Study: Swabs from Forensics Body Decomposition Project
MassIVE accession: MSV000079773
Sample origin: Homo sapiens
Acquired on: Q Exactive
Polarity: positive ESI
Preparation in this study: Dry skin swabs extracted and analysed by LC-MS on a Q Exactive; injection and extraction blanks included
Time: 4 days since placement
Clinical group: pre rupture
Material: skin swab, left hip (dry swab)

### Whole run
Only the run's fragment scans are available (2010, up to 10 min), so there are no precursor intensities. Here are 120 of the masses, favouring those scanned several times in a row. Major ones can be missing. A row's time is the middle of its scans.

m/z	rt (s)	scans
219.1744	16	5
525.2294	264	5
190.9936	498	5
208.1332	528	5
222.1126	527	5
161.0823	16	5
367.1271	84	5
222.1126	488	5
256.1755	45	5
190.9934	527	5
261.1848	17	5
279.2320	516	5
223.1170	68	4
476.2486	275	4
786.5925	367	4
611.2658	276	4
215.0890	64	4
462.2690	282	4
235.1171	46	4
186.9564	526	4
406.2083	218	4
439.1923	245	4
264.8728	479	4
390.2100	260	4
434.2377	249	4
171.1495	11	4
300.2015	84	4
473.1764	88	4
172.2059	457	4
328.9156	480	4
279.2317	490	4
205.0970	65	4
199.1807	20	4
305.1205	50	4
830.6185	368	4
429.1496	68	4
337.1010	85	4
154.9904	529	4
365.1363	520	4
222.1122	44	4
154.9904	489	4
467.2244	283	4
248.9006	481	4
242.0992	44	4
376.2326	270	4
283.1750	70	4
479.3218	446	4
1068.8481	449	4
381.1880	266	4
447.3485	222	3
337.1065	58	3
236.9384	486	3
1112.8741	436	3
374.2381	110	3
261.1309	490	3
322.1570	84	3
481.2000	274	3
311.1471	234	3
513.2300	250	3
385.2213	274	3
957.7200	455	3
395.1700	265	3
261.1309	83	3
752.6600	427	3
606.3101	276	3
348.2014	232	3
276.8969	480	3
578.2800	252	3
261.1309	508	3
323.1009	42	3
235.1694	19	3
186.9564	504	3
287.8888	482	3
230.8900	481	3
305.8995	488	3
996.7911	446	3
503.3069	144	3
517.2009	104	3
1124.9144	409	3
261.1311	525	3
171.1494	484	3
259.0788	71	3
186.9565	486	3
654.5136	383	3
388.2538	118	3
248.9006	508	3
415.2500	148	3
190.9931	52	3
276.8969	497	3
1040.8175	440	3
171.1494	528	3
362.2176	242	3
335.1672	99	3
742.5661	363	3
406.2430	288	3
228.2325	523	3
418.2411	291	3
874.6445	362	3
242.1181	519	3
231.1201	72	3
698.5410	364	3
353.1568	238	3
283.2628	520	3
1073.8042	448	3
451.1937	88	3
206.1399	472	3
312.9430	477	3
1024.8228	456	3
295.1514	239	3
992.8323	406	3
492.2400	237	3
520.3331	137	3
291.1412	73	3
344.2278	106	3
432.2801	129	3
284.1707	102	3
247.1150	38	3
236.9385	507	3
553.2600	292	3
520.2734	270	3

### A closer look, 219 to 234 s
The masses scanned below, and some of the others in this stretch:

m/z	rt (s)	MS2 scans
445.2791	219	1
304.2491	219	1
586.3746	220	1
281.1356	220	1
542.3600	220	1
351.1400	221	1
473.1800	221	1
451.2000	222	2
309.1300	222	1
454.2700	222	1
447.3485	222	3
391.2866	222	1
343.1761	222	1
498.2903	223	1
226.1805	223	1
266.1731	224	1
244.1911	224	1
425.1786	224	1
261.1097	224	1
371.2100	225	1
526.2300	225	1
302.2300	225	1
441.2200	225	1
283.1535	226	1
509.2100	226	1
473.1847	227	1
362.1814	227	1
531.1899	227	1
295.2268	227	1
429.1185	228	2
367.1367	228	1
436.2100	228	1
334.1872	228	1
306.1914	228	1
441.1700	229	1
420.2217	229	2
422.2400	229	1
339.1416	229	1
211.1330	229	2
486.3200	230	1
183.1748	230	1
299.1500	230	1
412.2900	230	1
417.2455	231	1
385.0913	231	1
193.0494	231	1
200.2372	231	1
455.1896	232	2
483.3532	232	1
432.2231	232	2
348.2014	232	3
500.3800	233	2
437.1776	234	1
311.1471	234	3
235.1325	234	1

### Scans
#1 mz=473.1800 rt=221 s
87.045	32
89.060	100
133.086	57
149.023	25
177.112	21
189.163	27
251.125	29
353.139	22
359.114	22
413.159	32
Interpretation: Best ion formula, uncertain: C20H34NaO9S+. Another ion of the same compound would help confirm this. (p = 0.82).
Peaks:
413.159 C18H30NaO7S+ (C2H4O2 lost)
359.114 C14H24NaO7S+ (C6H10O2 lost)
251.125 C12H20NaO4+
189.163 C14H21+
149.023 C8H5O3+
89.060 C4H9O2+
87.045 C4H7O2+

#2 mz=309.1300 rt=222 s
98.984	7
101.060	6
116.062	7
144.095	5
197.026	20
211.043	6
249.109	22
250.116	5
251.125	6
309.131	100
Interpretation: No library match. No confident formula. Precursor loses C2H4O2 to 249.109. Fragments with one fitting formula: 101.060 C5H9O2+.

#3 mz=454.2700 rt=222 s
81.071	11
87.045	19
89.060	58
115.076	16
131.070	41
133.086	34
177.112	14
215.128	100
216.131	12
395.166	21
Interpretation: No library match. No confident formula. Fragments with one fitting formula: 89.060 C4H9O2+, 87.045 C4H7O2+, 81.071 C6H9+. Often a marker: 89.060 (polyethylene glycol unit); isomers are possible.

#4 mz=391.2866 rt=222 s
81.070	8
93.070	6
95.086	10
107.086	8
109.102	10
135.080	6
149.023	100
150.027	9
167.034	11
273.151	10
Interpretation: Best ion formula, uncertain: C24H39O4+. (p = 0.66). Likely class: Benzene and substituted derivatives.
Peaks:
167.034 C8H7O4+
149.023 C8H5O3+
135.080 C9H11O+
109.102 C8H13+
107.086 C8H11+
95.086 C7H11+
93.070 C7H9+
81.070 C6H9+

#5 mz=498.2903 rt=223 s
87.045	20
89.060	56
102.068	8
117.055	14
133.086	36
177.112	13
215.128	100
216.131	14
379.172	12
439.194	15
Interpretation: Ion C22H44NO11+, likely [M+NH4]+ of C22H40O11; structure open. (p = 0.79).
Peaks:
215.128 C11H19O4+
117.055 C5H9O3+
89.060 C4H9O2+
87.045 C4H7O2+

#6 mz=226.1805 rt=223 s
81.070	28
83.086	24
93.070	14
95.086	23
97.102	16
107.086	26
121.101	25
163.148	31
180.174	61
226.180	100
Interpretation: Level 3: related to the [M+H-H2O]+ ion of Brassylic acid, O=C(O)CCCCCCCCCCCC(=O)O, with +HN -O (-0.9840 Da). Ion formula C13H24NO2+. Most simply O replaced by NH (such as acid to amide), position undetermined. The formula is firmer than the structure.
Peaks:
226.180 C13H24NO2+ (precursor)
180.174 C12H22N+ (CH2O2 lost)
163.148 C12H19+ (CH5NO2 lost)
121.101 C9H13+ (C4H11NO2 lost)
107.086 C8H11+ (C5H13NO2 lost)
97.102 C7H13+ (C6H11NO2 lost)
95.086 C7H11+ (C6H13NO2 lost)
93.070 C7H9+ (C6H15NO2 lost)
83.086 C6H11+ (C7H13NO2 lost)
81.070 C6H9+ (C7H15NO2 lost)

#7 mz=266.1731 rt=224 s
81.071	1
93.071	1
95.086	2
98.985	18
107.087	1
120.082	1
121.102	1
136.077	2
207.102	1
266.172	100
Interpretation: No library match. No confident formula. Fragments with one fitting formula: 95.086 C7H11+, 81.071 C6H9+.

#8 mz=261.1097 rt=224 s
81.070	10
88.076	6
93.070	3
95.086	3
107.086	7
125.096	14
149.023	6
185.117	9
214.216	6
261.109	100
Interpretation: Best ion formula, uncertain: C13H18NaO4+. (p = 0.56).
Peaks:
261.109 C13H18NaO4+ (precursor)
185.117 C10H17O3+ (C3HNaO lost)
149.023 C8H5O3+
125.096 C8H13O+ (C5H5NaO3 lost)
107.086 C8H11+ (C5H7NaO4 lost)
95.086 C7H11+ (C6H7NaO4 lost)
93.070 C7H9+ (C6H9NaO4 lost)
81.070 C6H9+ (C7H9NaO4 lost)

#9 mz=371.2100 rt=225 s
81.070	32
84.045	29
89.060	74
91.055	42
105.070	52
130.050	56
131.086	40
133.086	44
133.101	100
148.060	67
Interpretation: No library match. No confident formula. Fragments with one fitting formula: 131.086 C10H11+, 130.050 C5H8NO3+, 105.070 C8H9+, 91.055 C7H7+, 89.060 C4H9O2+, 84.045 C4H6NO+, 81.070 C6H9+. Often a marker: 91.055 (benzyl or tropylium), 89.060 (polyethylene glycol unit), 84.045 (glutamate or glutamine fragment); isomers are possible.

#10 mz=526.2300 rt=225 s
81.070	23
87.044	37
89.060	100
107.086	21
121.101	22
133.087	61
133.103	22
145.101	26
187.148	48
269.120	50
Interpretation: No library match. No confident formula. Fragments with one fitting formula: 145.101 C11H13+, 121.101 C9H13+, 107.086 C8H11+, 89.060 C4H9O2+, 87.044 C4H7O2+, 81.070 C6H9+. Often a marker: 89.060 (polyethylene glycol unit); isomers are possible.

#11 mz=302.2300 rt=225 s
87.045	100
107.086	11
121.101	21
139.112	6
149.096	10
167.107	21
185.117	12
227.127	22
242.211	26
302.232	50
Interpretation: Best ion formula, uncertain: C16H32NO4+. (p = 0.61).
Peaks:
302.232 C16H32NO4+ (precursor)
242.211 C14H28NO2+ (C2H4O2 lost)
185.117 C10H17O3+ (C6H15NO lost)
149.096 C10H13O+
139.112 C9H15O+ (C7H17NO3 lost)
121.101 C9H13+
107.086 C8H11+
87.045 C4H7O2+

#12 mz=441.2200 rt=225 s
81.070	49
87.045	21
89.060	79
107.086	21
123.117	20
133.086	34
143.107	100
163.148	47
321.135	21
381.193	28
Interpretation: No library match. No confident formula. Fragments with one fitting formula: 163.148 C12H19+, 123.117 C9H15+, 107.086 C8H11+, 89.060 C4H9O2+, 87.045 C4H7O2+, 81.070 C6H9+. Often a marker: 89.060 (polyethylene glycol unit); isomers are possible.

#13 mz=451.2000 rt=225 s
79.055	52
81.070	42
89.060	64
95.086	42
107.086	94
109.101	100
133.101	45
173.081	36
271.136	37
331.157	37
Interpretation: Best ion formula, uncertain: C20H35O9S+. (p = 0.88).
Peaks:
271.136 C14H23O3S+ (C6H12O6 lost)
173.081 C8H13O4+
109.101 C8H13+
107.086 C8H11+
95.086 C7H11+
89.060 C4H9O2+
81.070 C6H9+
79.055 C6H7+

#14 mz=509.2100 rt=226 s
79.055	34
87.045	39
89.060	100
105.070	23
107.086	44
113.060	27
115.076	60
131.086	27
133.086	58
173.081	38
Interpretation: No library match. No confident formula. Fragments with one fitting formula: 131.086 C10H11+, 107.086 C8H11+, 105.070 C8H9+, 89.060 C4H9O2+, 87.045 C4H7O2+, 79.055 C6H7+. Often a marker: 89.060 (polyethylene glycol unit); isomers are possible.

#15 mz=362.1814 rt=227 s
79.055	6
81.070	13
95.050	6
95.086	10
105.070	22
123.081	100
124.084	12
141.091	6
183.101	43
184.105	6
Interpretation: Ion C16H28NO8+, likely [M+NH4]+ of C16H24O8; structure open. (p = 0.99). Likely class: Carboxylic acids and derivatives.
Peaks:
183.101 C10H15O3+ (C6H13NO5 lost)
141.091 C8H13O2+
123.081 C8H11O+
105.070 C8H9+
95.086 C7H11+
95.050 C6H7O+
81.070 C6H9+
79.055 C6H7+

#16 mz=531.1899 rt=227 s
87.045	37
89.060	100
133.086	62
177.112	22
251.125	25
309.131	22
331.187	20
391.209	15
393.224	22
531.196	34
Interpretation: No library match. No confident formula. Fragments with one fitting formula: 89.060 C4H9O2+, 87.045 C4H7O2+. Often a marker: 89.060 (polyethylene glycol unit); isomers are possible.

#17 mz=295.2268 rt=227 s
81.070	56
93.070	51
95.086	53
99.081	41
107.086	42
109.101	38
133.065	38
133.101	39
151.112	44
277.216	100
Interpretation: Composition C18H31O3+; not identified further. (p = 1.00).
Peaks:
277.216 C18H29O2+ (H2O lost)
151.112 C10H15O+ (C8H16O2 lost)
133.065 C9H9O+
109.101 C8H13+ (C10H18O3 lost)
107.086 C8H11+ (C10H20O3 lost)
99.081 C6H11O+ (C12H20O2 lost)
95.086 C7H11+
93.070 C7H9+
81.070 C6H9+

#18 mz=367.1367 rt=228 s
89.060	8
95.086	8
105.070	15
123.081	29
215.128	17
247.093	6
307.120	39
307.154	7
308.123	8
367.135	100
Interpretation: Comes out with scan 15, and together they fit one molecule, C16H24O8, as [M+NH4]+ there and [M+Na]+ here. That would make the ion C16H24NaO8+.
Peaks:
367.135 C16H24NaO8+ (precursor)
307.120 C16H19O6+
247.093 C12H16NaO4+ (C4H8O4 lost)
215.128 C11H19O4+ (C5H5NaO4 lost)
123.081 C8H11O+
105.070 C8H9+
95.086 C7H11+
89.060 C4H9O2+

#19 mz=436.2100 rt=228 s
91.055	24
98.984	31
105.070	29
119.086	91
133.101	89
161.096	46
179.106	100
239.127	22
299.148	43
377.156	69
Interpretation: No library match. No confident formula. Fragments with one fitting formula: 119.086 C9H11+, 105.070 C8H9+, 91.055 C7H7+. Often a marker: 91.055 (benzyl or tropylium); isomers are possible.

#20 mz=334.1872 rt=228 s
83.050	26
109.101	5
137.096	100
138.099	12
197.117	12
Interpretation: Ion C15H28NO7+, likely [M+NH4]+ of C15H24O7; structure open. (p = 0.99).
Peaks:
197.117 C11H17O3+ (C4H11NO4 lost)
137.096 C9H13O+ (C6H15NO6 lost)
109.101 C8H13+
83.050 C5H7O+
Possible structures for C15H24O7 [M+NH4]+ (probability):
(3,4-diacetyloxy-6-propan-2-yloxan-2-yl)methyl acetate, CC(=O)OCC1OC(C(C)C)CC(OC(C)=O)C1OC(C)=O (0.12)
CC(=O)OC1OC(C(C)C)C(C)C(OC(C)=O)C1OC(C)=O (0.10)
CC(=O)OC1C(C)OC(C(C)C)C(OC(C)=O)C1OC(C)=O (0.07)
[(3R,4S,5S,6S)-4,5-diacetyloxy-6-butyloxan-3-yl] acetate, CCCCC1OCC(OC(C)=O)C(OC(C)=O)C1OC(C)=O (0.05)
none of these (0.66)

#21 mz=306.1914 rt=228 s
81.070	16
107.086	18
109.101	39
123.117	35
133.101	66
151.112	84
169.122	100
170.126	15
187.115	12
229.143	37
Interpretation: Ion C14H28NO6+, likely [M+NH4]+ of C14H24O6; structure open. (p = 0.97).
Peaks:
229.143 C12H21O4+ (C2H7NO2 lost)
169.122 C10H17O2+ (C4H11NO4 lost)
151.112 C10H15O+
123.117 C9H15+ (C5H13NO6 lost)
109.101 C8H13+ (C6H15NO6 lost)
107.086 C8H11+
81.070 C6H9+

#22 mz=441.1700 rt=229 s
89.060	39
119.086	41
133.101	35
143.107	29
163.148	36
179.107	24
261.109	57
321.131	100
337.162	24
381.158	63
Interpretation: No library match. No confident formula. Precursor loses C6H12O6 to 261.109. Fragments with one fitting formula: 163.148 C12H19+, 119.086 C9H11+, 89.060 C4H9O2+. Often a marker: 89.060 (polyethylene glycol unit); isomers are possible.

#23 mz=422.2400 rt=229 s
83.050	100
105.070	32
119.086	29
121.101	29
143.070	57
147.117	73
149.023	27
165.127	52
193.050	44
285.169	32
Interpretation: Ion C19H36NO9+, likely [M+NH4]+ of C19H32O9; structure open. (p = 0.93). Likely class: Carboxylic acids and derivatives.
Peaks:
285.169 C15H25O5+ (C4H11NO4 lost)
193.050 C10H9O4+
165.127 C11H17O+
149.023 C8H5O3+
147.117 C11H15+
143.070 C7H11O3+
121.101 C9H13+
119.086 C9H11+
105.070 C8H9+
83.050 C5H7O+

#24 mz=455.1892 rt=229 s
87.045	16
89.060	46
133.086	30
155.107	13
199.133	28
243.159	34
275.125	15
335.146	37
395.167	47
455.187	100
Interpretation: Best ion formula, uncertain: C20H32NaO10+. Another ion of the same compound would help confirm this. (p = 0.81).
Peaks:
455.187 C20H32NaO10+ (precursor)
395.167 C18H28NaO8+ (C2H4O2 lost)
335.146 C16H24NaO6+ (C4H8O4 lost)
275.125 C14H20NaO4+ (C6H12O6 lost)
243.159 C13H23O4+
199.133 C11H19O3+
155.107 C9H15O2+
89.060 C4H9O2+
87.045 C4H7O2+

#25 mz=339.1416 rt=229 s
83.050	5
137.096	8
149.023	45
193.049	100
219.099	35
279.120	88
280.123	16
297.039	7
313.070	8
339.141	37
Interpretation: Comes out with scan 20, and together they fit one molecule, C15H24O7, as [M+NH4]+ there and [M+Na]+ here. So this ion is probably C15H24NaO7+.
Peaks:
339.141 C15H24NaO7+ (precursor)
279.120 C13H20NaO5+ (C2H4O2 lost)
219.099 C11H16NaO3+ (C4H8O4 lost)
149.023 C8H5O3+
137.096 C9H13O+
83.050 C5H7O+

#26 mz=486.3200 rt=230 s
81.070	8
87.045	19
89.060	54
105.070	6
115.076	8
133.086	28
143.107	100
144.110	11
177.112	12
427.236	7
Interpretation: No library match. No confident formula. Fragments with one fitting formula: 105.070 C8H9+, 89.060 C4H9O2+, 87.045 C4H7O2+, 81.070 C6H9+. Often a marker: 89.060 (polyethylene glycol unit); isomers are possible.

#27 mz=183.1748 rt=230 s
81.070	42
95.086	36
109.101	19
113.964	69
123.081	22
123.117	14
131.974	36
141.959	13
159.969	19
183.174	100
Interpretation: Ion C12H23O+, likely [M+H]+ of C12H22O; structure open.

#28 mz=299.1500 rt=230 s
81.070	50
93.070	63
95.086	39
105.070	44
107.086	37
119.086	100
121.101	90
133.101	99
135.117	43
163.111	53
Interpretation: Best ion formula, uncertain: C15H23O6+. (p = 0.53).
Peaks:
163.111 C11H15O+ (C4H8O5 lost)
135.117 C10H15+ (C5H8O6 lost)
121.101 C9H13+ (C6H10O6 lost)
119.086 C9H11+ (C6H12O6 lost)
107.086 C8H11+ (C7H12O6 lost)
105.070 C8H9+ (C7H14O6 lost)
95.086 C7H11+
93.070 C7H9+
81.070 C6H9+

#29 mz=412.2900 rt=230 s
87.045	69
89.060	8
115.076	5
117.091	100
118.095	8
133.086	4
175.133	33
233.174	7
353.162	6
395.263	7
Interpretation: Ion C19H42NO8+, likely [M+NH4]+ of C19H38O8; structure open. (p = 0.93).
Peaks:
395.263 C19H39O8+ (NH3 lost)
233.174 C12H25O4+ (C7H17NO4 lost)
175.133 C9H19O3+
117.091 C6H13O2+
115.076 C6H11O2+
89.060 C4H9O2+
87.045 C4H7O2+
Possible structures for C19H38O8 [M+NH4]+ (probability):
CC(O)COC(C)COC(C)COC(C)COC(C)COC(C)COC=O (in silico) (0.14)
CC(COC(C)COC(C)COC(C)COC(C)COC(C)CO)OC=O (in silico) (0.06)
none of these (0.80)

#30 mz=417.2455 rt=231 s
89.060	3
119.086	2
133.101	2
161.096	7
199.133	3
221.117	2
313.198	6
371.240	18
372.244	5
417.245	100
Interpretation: Elutes with scan 29, and the two masses fit one molecule, C19H38O8, as [M+NH4]+ there and [M+Na]+ here. That would make the ion C19H38NaO8+.
Peaks:
417.245 C19H38NaO8+ (precursor)
371.240 C18H36NaO6+ (CH2O2 lost)
313.198 C15H30NaO5+ (C4H8O3 lost)
199.133 C11H19O3+
161.096 C11H13O+
119.086 C9H11+
89.060 C4H9O2+

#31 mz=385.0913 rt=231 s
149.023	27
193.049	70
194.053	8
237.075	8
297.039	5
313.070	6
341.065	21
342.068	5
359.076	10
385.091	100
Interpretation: Composition C20H17O8+; not identified further. (p = 0.98).
Peaks:
385.091 C20H17O8+ (precursor)
359.076 C18H15O8+ (C2H2 lost)
341.065 C18H13O7+ (C2H4O lost)
313.070 C17H13O6+ (C3H4O2 lost)
297.039 C16H9O6+ (C4H8O2 lost)
237.075 C12H13O5+ (C8H4O3 lost)
193.049 C10H9O4+ (C10H8O4 lost)
149.023 C8H5O3+

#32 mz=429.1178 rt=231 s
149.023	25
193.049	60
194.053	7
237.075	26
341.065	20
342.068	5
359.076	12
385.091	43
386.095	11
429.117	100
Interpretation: Tentatively O=C1OCCOCCOC(=O)c2ccc(cc2)C(=O)OCCOC(=O)c2ccc1cc2 (C22H20O9, [M+H]+). (p = 0.50). Likely class: Carboxylic acids and derivatives.
Peaks:
429.117 C22H21O9+ (precursor)
385.091 C20H17O8+ (C2H4O lost)
359.076 C18H15O8+ (C4H6O lost)
341.065 C18H13O7+ (C4H8O2 lost)
237.075 C12H13O5+ (C10H8O4 lost)
193.049 C10H9O4+
149.023 C8H5O3+
Possible structures for C22H20O9 [M+H]+ (probability):
O=C1OCCOCCOC(=O)c2ccc(cc2)C(=O)OCCOC(=O)c2ccc1cc2 (0.50)
O=C1OCCOCCOC(=O)c2cccc(c2)C(=O)OCCOC(=O)c2cccc1c2 (0.08)
none of these (0.42)

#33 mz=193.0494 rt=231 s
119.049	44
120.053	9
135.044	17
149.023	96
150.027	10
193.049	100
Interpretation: Composition C10H9O4+; not identified further. (p = 0.99).
Peaks:
193.049 C10H9O4+ (precursor)
149.023 C8H5O3+ (C2H4O lost)
135.044 C8H7O2+ (C2H2O2 lost)
119.049 C8H7O+ (C2H2O3 lost)

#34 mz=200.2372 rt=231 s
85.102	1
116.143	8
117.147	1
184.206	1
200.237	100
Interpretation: Composition C13H30N+; not identified further. (p = 1.00). Likely class: Organonitrogen compounds.
Peaks:
200.237 C13H30N+ (precursor)
184.206 C12H26N+ (CH4 lost)
116.143 C7H18N+ (C6H12 lost)
85.102 C6H13+ (C7H17N lost)

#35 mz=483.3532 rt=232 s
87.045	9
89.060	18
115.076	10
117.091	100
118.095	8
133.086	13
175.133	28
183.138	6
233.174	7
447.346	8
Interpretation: Tentatively PPG (8), CC(O)COC(C)COC(C)COC(C)COC(C)COC(C)COC(C)COC(C)CO (C24H50O9, [M+H]+). (p = 0.61). Likely class: Organooxygen compounds.
Peaks:
233.174 C12H25O4+
183.138 C11H19O2+
175.133 C9H19O3+
117.091 C6H13O2+
115.076 C6H11O2+
89.060 C4H9O2+
87.045 C4H7O2+
Possible structures for C24H50O9 [M+H]+ (probability):
PPG (8), CC(O)COC(C)COC(C)COC(C)COC(C)COC(C)COC(C)COC(C)CO (0.61)
OCCCOCCCOCCCOCCCOCCCOCCCOCCCOCCCO (0.03)
CC(O)COC(C)COC(C)COC(C)COCC(C)OCC(C)OCC(C)OCC(C)O (0.03)
none of these (0.33)

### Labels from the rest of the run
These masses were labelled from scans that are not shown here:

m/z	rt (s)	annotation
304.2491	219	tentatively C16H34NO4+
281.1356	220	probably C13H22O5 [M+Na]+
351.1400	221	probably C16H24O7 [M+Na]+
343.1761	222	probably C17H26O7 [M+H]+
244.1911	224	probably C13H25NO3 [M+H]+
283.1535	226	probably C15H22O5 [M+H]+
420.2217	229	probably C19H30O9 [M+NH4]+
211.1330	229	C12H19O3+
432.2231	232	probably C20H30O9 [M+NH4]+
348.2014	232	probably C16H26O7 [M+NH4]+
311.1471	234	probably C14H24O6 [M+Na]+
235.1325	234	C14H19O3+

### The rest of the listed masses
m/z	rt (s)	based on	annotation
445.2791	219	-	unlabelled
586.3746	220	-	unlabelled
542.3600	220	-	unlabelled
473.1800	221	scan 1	tentatively C20H34NaO9S+
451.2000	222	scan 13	tentatively C20H35O9S+
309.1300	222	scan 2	unlabelled
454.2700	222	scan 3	unlabelled
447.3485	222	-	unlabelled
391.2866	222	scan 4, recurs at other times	tentatively C24H39O4+ (perhaps background, or a peak's tail)
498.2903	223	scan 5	probably C22H40O11 [M+NH4]+
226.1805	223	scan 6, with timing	probably [M+H-H2O]+ of the molecule that gives 244.1911 (C13H25NO3)
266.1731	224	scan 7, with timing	probably [M+Na]+ of the molecule that gives 244.1911 (C13H25NO3)
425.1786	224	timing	probably [M+Na]+ of the molecule that gives 420.2217 (C19H30O9)
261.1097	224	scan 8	tentatively C13H18NaO4+
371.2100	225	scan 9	unlabelled
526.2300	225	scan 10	unlabelled
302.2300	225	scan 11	tentatively C16H32NO4+
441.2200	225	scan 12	unlabelled
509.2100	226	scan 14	unlabelled
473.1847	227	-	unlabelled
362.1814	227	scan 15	probably C16H24O8 [M+NH4]+
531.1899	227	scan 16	unlabelled
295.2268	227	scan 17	C18H31O3+
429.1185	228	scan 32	tentatively O=C1OCCOCCOC(=O)c2ccc(cc2)C(=O)OCCOC(=O)c2ccc1cc2, C22H20O9 [M+H]+, usually a lab contaminant
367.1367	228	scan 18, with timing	probably [M+Na]+ of the molecule that gives 362.1814 (C16H24O8)
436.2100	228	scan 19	unlabelled
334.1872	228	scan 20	probably C15H24O7 [M+NH4]+
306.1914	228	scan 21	probably C14H24O6 [M+NH4]+
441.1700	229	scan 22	unlabelled
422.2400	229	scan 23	probably C19H32O9 [M+NH4]+
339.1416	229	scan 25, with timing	probably [M+Na]+ of the molecule that gives 334.1872 (C15H24O7)
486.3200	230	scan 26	unlabelled
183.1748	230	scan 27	probably C12H22O [M+H]+
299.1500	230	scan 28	tentatively C15H23O6+
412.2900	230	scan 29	probably C19H38O8 [M+NH4]+
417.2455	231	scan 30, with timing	probably [M+Na]+ of the molecule that gives 412.2900 (C19H38O8)
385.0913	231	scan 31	C20H17O8+
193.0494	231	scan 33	C10H9O4+
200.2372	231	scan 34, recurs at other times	C13H30N+ (perhaps background, or a peak's tail)
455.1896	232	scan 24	tentatively C20H32NaO10+
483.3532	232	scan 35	tentatively PPG (8), C24H50O9 [M+H]+, usually a lab contaminant
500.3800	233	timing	probably [M+NH4]+ of the molecule that gives 483.3532 (tentatively PPG (8)), usually a lab contaminant
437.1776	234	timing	probably [M+Na]+ of the molecule that gives 432.2231 (C20H30O9)

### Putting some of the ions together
- At 224 s, 3 masses probably come from one molecule, C13H25NO3: 244.1911 [M+H]+, 266.1731 [M+Na]+ and 226.1805 [M+H-H2O]+.
- At 227 s, 2 masses probably come from one molecule, C16H24O8: 362.1814 [M+NH4]+ and 367.1367 [M+Na]+.
- At 228 s, 2 masses probably come from one molecule, C15H24O7: 334.1872 [M+NH4]+ and 339.1416 [M+Na]+.
- At 229 s, 2 masses probably come from one molecule, C19H30O9: 420.2217 [M+NH4]+ and 425.1786 [M+Na]+.
- At 230 s, 2 masses probably come from one molecule, C19H38O8: 412.2900 [M+NH4]+ and 417.2455 [M+Na]+.
- At 232 s, 2 masses probably come from one molecule, tentatively PPG (8) (C24H50O9), usually a lab contaminant: 483.3532 [M+H]+ and 500.3800 [M+NH4]+.
- At 232 s, 2 masses probably come from one molecule, C20H30O9: 432.2231 [M+NH4]+ and 437.1776 [M+Na]+.